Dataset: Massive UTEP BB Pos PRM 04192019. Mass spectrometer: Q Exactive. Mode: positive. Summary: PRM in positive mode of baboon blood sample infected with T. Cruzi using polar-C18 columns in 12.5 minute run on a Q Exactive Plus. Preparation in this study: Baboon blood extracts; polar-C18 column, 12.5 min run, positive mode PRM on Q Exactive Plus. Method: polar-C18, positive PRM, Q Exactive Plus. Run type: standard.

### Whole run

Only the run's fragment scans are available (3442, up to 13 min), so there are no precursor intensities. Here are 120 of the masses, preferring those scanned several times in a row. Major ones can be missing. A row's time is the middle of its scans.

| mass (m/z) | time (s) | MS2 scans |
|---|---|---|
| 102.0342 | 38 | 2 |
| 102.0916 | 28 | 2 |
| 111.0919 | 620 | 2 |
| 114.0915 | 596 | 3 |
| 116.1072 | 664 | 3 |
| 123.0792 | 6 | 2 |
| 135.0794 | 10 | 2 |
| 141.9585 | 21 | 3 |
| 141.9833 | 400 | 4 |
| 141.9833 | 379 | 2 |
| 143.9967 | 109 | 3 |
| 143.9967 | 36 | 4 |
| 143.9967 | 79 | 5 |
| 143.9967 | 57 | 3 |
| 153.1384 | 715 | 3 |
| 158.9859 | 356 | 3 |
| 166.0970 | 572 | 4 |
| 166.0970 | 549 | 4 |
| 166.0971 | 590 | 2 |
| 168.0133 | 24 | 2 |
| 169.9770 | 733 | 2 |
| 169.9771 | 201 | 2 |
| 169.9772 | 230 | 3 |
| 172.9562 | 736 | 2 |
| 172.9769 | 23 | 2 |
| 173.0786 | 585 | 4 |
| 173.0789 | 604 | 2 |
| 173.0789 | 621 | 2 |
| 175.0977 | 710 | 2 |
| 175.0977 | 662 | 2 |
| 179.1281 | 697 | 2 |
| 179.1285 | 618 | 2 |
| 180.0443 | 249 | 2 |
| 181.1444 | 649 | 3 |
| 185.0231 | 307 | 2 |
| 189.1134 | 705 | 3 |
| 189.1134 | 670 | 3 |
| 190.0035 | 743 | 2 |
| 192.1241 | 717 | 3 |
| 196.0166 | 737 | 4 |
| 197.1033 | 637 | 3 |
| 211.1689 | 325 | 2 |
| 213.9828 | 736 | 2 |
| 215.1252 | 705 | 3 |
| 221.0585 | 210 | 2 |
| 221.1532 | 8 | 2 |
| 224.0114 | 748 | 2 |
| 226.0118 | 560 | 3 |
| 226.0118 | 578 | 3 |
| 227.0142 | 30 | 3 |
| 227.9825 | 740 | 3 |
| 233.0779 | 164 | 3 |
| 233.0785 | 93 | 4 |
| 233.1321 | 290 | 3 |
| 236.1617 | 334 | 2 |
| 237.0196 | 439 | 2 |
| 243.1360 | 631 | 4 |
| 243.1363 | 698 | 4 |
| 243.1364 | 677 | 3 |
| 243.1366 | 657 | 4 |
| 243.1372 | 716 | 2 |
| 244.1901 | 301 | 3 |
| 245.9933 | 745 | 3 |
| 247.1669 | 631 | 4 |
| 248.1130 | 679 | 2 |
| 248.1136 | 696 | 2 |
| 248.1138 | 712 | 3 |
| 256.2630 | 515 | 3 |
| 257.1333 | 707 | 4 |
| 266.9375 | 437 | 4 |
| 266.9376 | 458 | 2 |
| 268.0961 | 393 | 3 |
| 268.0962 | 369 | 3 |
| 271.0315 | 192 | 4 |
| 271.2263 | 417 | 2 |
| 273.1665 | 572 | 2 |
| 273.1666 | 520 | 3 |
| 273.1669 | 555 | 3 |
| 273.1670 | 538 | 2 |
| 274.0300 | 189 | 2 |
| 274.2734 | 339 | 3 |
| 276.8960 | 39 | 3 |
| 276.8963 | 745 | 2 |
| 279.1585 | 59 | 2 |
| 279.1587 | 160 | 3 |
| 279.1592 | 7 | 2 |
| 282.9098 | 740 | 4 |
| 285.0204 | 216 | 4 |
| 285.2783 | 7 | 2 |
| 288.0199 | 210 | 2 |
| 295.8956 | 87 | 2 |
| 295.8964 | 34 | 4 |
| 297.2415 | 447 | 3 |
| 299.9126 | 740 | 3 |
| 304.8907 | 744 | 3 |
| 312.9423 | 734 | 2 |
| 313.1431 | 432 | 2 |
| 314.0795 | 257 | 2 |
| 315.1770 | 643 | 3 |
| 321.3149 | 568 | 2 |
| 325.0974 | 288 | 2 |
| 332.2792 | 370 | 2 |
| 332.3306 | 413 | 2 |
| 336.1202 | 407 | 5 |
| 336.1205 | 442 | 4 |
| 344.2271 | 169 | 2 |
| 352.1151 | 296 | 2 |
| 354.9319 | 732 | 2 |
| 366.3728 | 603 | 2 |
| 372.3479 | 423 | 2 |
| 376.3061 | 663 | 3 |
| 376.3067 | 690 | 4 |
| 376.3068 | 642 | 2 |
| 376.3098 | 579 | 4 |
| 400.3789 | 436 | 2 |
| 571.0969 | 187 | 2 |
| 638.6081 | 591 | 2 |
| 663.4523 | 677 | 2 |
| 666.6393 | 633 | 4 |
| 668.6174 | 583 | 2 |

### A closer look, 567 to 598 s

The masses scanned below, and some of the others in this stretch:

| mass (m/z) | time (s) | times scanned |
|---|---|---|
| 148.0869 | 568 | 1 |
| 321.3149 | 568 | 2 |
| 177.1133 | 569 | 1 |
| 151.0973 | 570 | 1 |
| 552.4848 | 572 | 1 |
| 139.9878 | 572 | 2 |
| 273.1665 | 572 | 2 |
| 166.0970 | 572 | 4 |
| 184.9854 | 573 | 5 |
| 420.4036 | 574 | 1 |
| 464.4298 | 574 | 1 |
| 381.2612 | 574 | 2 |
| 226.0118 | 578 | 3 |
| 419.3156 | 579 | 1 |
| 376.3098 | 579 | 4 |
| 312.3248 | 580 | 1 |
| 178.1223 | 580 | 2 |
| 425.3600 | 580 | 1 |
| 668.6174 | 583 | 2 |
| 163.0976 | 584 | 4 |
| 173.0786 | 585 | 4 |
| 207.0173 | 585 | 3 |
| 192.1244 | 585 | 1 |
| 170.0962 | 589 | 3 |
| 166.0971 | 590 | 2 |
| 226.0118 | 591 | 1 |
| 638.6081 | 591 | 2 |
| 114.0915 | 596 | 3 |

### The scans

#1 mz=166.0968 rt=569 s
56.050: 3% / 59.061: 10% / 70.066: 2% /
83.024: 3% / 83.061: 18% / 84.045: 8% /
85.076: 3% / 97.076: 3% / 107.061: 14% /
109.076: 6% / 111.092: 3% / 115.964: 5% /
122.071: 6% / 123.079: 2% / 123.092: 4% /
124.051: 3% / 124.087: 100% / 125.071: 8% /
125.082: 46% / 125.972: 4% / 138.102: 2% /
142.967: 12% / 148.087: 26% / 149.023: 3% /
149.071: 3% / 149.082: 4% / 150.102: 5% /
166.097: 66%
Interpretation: Ion C8H12N3O+, likely [M+H]+ of C8H11N3O; structure open. (p = 0.88).
Annotated peaks: 166.097 C8H12N3O+ precursor; 148.087 C8H10N3+ (H2O lost); 125.071 C6H9N2O+ (C2H3N lost); 124.087 C6H10N3+ (C2H2O lost); 122.071 C6H8N3+ (C2H4O lost); 109.076 C6H9N2+ (C2H3NO lost); 107.061 C6H7N2+ (C2H5NO lost); 84.045 C4H6NO+ (C4H6N2 lost); 83.061 C4H7N2+ (C4H5NO lost); 59.061 C2H7N2+
Candidates for C8H11N3O [M+H]+, with the chance of each: N-(2,5-dimethylpyrimidin-4-yl)acetamide, CC(=O)Nc1nc(C)ncc1C (in silico) (0.09); CC(=O)Nc1cnc(C)nc1C (in silico) (0.04); CC(=O)Nc1nc(C)cnc1C (in silico) (0.04); none of these (0.83)

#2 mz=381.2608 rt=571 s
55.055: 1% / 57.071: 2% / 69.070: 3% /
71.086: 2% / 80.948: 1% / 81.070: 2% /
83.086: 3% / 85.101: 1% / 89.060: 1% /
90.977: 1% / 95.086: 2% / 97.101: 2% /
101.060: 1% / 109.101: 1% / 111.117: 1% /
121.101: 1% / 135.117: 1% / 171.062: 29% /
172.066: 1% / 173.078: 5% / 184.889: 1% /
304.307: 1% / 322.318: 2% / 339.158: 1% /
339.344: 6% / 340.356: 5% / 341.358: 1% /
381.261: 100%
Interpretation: Tentative composition C20H38NaO5+. This ion alone may not settle the call. (p = 0.81).
Annotated peaks: 381.261 C20H38NaO5+ precursor; 173.078 C6H14NaO4+; 171.062 C6H12NaO4+; 111.117 C8H15+; 109.101 C8H13+; 97.101 C7H13+; 95.086 C7H11+; 83.086 C6H11+; 81.070 C6H9+; 71.086 C5H11+; 69.070 C5H9+; 57.071 C4H9+

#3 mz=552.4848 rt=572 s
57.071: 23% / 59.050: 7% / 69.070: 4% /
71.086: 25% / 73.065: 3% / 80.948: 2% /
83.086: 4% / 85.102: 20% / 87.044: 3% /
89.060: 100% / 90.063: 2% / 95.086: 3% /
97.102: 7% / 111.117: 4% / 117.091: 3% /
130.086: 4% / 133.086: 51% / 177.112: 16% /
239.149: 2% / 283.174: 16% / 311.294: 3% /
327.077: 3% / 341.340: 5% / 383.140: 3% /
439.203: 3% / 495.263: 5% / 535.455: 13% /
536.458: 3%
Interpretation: Tentatively CCCCCCCCCCCCCCCCCCOCCOCCOCCOCCOCCOCCO or a related isomer (C30H62O7, [M+NH4]+). (p = 0.66).
Annotated peaks: 535.455 C30H63O7+ (NH3 lost); 283.174 C12H27O7+; 97.102 C7H13+; 85.102 C6H13+; 71.086 C5H11+; 59.050 C3H7O+; 57.071 C4H9+

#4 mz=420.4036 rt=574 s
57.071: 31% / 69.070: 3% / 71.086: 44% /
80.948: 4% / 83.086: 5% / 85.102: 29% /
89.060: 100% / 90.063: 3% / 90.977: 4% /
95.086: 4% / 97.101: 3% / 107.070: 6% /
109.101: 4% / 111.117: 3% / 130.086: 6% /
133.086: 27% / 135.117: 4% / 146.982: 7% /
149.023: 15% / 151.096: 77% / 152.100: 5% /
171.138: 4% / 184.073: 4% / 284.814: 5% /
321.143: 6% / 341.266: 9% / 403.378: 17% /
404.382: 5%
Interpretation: Ion C24H54NO4+, likely [M+NH4]+ of C24H50O4; structure open. (p = 0.97).
Annotated peaks: 403.378 C24H51O4+ (NH3 lost); 151.096 C6H15O4+; 135.117 C10H15+; 107.070 C4H11O3+; 95.086 C7H11+; 85.102 C6H13+; 83.086 C6H11+; 71.086 C5H11+; 57.071 C4H9+
Candidates for C24H50O4 [M+NH4]+, with the chance of each: 2-[2-(2-octadecoxyethoxy)ethoxy]ethanol, CCCCCCCCCCCCCCCCCCOCCOCCOCCO (0.46); CC(C)CCCCCCCCCCCCCCCOCCOCCOCCO (in silico) (0.06); none of these (0.48)

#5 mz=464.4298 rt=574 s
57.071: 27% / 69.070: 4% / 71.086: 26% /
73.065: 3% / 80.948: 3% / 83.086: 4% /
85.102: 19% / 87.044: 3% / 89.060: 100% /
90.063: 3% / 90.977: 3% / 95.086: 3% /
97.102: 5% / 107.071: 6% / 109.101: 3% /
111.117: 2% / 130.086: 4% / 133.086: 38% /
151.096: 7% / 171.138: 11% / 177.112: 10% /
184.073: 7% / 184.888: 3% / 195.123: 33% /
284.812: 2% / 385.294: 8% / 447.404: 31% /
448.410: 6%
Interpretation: Tentatively 2-[2-[2-(2-octadecoxyethoxy)ethoxy]ethoxy]ethanol, CCCCCCCCCCCCCCCCCCOCCOCCOCCOCCO or a related isomer (C26H54O5, [M+NH4]+). (p = 0.66).
Annotated peaks: 447.404 C26H55O5+ (NH3 lost); 195.123 C8H19O5+; 171.138 C10H19O2+; 151.096 C6H15O4+; 107.071 C4H11O3+; 97.102 C7H13+; 85.102 C6H13+; 71.086 C5H11+; 57.071 C4H9+

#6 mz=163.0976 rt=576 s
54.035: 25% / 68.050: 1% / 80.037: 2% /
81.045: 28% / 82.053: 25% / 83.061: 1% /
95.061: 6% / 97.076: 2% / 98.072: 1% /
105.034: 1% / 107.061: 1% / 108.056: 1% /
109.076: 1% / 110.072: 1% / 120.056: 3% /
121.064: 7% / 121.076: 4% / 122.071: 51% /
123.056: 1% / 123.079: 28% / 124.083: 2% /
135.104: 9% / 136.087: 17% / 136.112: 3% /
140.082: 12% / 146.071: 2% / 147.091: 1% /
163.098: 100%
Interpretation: The ion is C8H11N4+. (p = 1.00).
Annotated peaks: 163.098 C8H11N4+ precursor; 146.071 C8H8N3+ (NH3 lost); 136.087 C7H10N3+ (HCN lost); 123.079 C6H9N3+•; 122.071 C6H8N3+ (C2H3N lost); 121.076 C7H9N2+ (CH2N2 lost); 121.064 C6H7N3+•; 120.056 C6H6N3+ (C2H5N lost); 95.061 C5H7N2+ (C3H4N2 lost); 81.045 C4H5N2+ (C4H6N2 lost); 54.035 C3H4N+

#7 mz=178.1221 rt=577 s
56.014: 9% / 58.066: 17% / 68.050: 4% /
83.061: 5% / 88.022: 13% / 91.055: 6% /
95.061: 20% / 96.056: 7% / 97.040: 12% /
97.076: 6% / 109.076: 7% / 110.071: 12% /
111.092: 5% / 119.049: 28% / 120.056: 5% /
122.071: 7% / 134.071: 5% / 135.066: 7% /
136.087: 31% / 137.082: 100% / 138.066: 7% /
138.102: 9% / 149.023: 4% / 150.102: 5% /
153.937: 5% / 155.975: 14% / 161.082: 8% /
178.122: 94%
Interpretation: The ion is C11H16NO+.

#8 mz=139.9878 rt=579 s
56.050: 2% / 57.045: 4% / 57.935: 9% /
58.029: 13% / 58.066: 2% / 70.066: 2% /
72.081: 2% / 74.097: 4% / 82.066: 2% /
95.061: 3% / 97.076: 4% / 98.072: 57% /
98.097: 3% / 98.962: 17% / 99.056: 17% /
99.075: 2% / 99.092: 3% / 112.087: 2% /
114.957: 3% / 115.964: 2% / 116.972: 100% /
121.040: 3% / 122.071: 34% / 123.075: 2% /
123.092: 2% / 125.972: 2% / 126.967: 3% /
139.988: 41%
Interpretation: Not annotated.

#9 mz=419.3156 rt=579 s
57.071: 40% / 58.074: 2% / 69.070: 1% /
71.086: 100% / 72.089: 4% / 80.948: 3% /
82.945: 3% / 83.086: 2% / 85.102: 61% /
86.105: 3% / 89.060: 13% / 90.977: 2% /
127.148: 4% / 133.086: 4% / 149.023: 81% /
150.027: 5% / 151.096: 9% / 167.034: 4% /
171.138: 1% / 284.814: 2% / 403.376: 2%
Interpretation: Level 4: C26H43O4+.
Annotated peaks: 151.096 C6H15O4+; 149.023 C8H5O3+; 85.102 C6H13+; 71.086 C5H11+; 57.071 C4H9+

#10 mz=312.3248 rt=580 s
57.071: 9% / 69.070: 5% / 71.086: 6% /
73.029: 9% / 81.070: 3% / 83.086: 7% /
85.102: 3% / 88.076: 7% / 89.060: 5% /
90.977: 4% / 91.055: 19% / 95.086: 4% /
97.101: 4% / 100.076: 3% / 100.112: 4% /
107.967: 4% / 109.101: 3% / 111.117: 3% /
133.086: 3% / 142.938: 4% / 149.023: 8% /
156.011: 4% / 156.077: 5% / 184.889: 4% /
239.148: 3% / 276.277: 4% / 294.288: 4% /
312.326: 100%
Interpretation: The ion is C20H42NO+.

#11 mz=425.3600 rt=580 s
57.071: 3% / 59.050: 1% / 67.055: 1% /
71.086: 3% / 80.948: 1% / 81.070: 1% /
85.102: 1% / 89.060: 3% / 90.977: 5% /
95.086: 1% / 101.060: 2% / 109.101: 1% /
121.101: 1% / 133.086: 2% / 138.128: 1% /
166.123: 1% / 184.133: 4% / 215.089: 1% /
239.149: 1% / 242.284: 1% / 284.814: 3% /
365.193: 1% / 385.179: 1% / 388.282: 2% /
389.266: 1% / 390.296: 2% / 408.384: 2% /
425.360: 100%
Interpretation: Tentative composition C24H50NaO4+. This ion alone may not settle the call.

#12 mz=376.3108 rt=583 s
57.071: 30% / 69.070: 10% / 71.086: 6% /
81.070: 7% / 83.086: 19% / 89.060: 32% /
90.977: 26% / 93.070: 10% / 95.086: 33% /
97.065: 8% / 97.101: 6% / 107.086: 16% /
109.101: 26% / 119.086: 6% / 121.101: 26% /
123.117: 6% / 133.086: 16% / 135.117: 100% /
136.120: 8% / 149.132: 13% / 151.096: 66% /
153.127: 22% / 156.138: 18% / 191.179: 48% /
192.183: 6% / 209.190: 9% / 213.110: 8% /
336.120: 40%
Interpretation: Low-mass fragments fit 149.132 C11H17+, 135.117 C10H15+, 123.117 C9H15+, 121.101 C9H13+, 119.086 C9H11+, 109.101 C8H13+, 107.086 C8H11+, 97.101 C7H13+, 97.065 C6H9O+, 95.086 C7H11+, 93.070 C7H9+, 89.060 C4H9O2+, 83.086 C6H11+, 81.070 C6H9+, 71.086 C5H11+, 69.070 C5H9+, 57.071 C4H9+.

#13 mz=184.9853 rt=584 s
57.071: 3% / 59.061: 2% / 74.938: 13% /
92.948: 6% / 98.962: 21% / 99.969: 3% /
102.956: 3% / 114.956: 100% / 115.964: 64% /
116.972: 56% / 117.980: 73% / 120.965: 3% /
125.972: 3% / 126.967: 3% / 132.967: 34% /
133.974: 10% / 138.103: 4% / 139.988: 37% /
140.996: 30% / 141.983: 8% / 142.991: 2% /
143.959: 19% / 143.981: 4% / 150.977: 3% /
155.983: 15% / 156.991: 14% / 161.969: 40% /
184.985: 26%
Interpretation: Likely inorganic or metal-containing ion. (p = 0.80)

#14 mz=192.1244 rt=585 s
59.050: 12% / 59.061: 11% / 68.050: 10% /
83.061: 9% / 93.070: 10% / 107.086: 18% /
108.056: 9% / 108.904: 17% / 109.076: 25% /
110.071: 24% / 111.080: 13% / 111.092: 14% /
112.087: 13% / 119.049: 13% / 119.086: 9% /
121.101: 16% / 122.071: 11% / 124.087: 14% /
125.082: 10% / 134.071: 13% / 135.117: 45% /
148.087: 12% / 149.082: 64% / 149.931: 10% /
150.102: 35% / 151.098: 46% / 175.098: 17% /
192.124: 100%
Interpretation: The ion is C9H14N5+. (p = 0.94).
Annotated peaks: 192.124 C9H14N5+ precursor; 175.098 C9H11N4+ (NH3 lost); 151.098 C7H11N4+ (C2H3N lost); 150.102 C8H12N3+ (CH2N2 lost); 149.082 C7H9N4+ (C2H5N lost); 148.087 C8H10N3+ (CH4N2 lost); 134.071 C7H8N3+ (C2H6N2 lost); 125.082 C5H9N4+ (C4H5N lost); 124.087 C6H10N3+ (C3H4N2 lost); 122.071 C6H8N3+ (C3H6N2 lost); 112.087 C5H10N3+ (C4H4N2 lost); 111.092 C6H11N2+ (C3H3N3 lost); 110.071 C5H8N3+ (C4H6N2 lost); 109.076 C6H9N2+ (C3H5N3 lost); 108.056 C5H6N3+ (C4H8N2 lost); 83.061 C4H7N2+; 68.050 C4H6N+; 59.061 C2H7N2+

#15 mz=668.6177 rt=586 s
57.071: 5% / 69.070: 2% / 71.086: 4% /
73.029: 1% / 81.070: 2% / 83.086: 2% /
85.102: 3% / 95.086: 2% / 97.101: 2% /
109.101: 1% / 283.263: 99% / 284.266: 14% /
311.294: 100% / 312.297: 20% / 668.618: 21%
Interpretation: Tentative composition C41H82NO5+.
Annotated peaks: 668.618 C41H82NO5+ precursor; 311.294 C20H39O2+; 283.263 C18H35O2+; 57.071 C4H9+

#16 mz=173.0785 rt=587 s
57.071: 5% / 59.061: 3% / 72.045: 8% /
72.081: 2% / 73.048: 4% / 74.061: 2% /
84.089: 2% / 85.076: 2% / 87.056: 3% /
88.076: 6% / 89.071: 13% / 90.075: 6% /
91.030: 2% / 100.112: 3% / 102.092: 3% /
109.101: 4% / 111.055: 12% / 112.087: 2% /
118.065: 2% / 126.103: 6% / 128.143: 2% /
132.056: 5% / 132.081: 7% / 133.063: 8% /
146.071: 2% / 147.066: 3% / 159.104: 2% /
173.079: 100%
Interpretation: Low-mass fragments fit 112.087 C5H10N3+, 111.055 C5H7N2O+, 91.030 C5H3N2+, 57.071 C4H9+.

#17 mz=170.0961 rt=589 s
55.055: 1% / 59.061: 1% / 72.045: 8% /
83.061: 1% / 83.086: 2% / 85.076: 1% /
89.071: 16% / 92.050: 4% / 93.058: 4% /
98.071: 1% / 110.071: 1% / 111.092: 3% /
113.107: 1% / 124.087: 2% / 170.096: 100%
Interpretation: The ion is C12H12N+.

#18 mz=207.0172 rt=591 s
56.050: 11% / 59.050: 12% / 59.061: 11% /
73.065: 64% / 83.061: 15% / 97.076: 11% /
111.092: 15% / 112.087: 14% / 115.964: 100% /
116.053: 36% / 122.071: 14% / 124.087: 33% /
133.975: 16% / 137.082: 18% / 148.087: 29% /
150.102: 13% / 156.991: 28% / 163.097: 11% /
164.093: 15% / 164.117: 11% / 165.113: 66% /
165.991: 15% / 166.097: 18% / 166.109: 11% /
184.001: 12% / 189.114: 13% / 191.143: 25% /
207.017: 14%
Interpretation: Low-mass fragments fit 83.061 C4H7N2+, 59.061 C2H7N2+, 59.050 C3H7O+, 56.050 C3H6N+.

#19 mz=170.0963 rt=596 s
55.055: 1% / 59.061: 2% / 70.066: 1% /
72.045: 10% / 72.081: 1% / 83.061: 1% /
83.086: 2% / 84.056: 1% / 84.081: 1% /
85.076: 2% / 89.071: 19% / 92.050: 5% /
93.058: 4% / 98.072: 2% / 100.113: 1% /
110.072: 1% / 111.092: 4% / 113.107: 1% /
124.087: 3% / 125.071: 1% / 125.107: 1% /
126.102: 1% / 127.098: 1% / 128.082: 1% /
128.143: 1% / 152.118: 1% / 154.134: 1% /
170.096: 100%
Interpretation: Tentative composition C12H12N+. This scan alone may not settle the call.

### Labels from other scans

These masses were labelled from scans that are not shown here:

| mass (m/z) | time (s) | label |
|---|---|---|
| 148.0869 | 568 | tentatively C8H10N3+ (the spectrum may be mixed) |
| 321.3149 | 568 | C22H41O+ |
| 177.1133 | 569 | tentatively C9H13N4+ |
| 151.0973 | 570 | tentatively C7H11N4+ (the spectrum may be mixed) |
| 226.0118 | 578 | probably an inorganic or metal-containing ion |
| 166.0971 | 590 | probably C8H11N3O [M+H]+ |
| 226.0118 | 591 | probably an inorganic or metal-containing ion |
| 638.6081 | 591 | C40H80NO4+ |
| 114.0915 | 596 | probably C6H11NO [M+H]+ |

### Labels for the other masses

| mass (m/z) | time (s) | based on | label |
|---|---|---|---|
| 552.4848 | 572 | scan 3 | tentatively CCCCCCCCCCCCCCCCCCOCCOCCOCCOCCOCCOCCO or an isomer, C30H62O7 [M+NH4]+, usually a lab contaminant |
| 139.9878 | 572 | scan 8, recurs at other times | no label (perhaps background, or a peak's tail) |
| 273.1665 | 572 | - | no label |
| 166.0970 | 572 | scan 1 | probably C8H11N3O [M+H]+ |
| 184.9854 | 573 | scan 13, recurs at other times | probably an inorganic or metal-containing ion (perhaps background, or a peak's tail) |
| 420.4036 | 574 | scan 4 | probably C24H50O4 [M+NH4]+ |
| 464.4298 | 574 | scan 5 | tentatively 2-[2-[2-(2-octadecoxyethoxy)ethoxy]ethoxy]ethanol or an isomer, C26H54O5 [M+NH4]+, usually a lab contaminant |
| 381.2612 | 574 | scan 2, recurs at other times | tentatively C20H38NaO5+ (perhaps background, or a peak's tail) |
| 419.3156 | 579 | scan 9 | C26H43O4+ |
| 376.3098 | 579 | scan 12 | no label |
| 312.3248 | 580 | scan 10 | probably C20H42NO+ |
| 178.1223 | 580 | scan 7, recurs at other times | probably C11H16NO+ (perhaps background, or a peak's tail) |
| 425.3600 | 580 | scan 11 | tentatively C24H50NaO4+ |
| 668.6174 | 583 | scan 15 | tentatively C41H82NO5+ |
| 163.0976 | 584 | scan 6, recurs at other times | C8H11N4+ (perhaps background, or a peak's tail) |
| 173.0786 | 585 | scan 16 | no label |
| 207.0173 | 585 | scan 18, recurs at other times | no label (perhaps background, or a peak's tail) |
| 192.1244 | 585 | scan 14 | C9H14N5+ |
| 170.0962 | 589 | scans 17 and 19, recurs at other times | probably C12H12N+ (perhaps background, or a peak's tail) |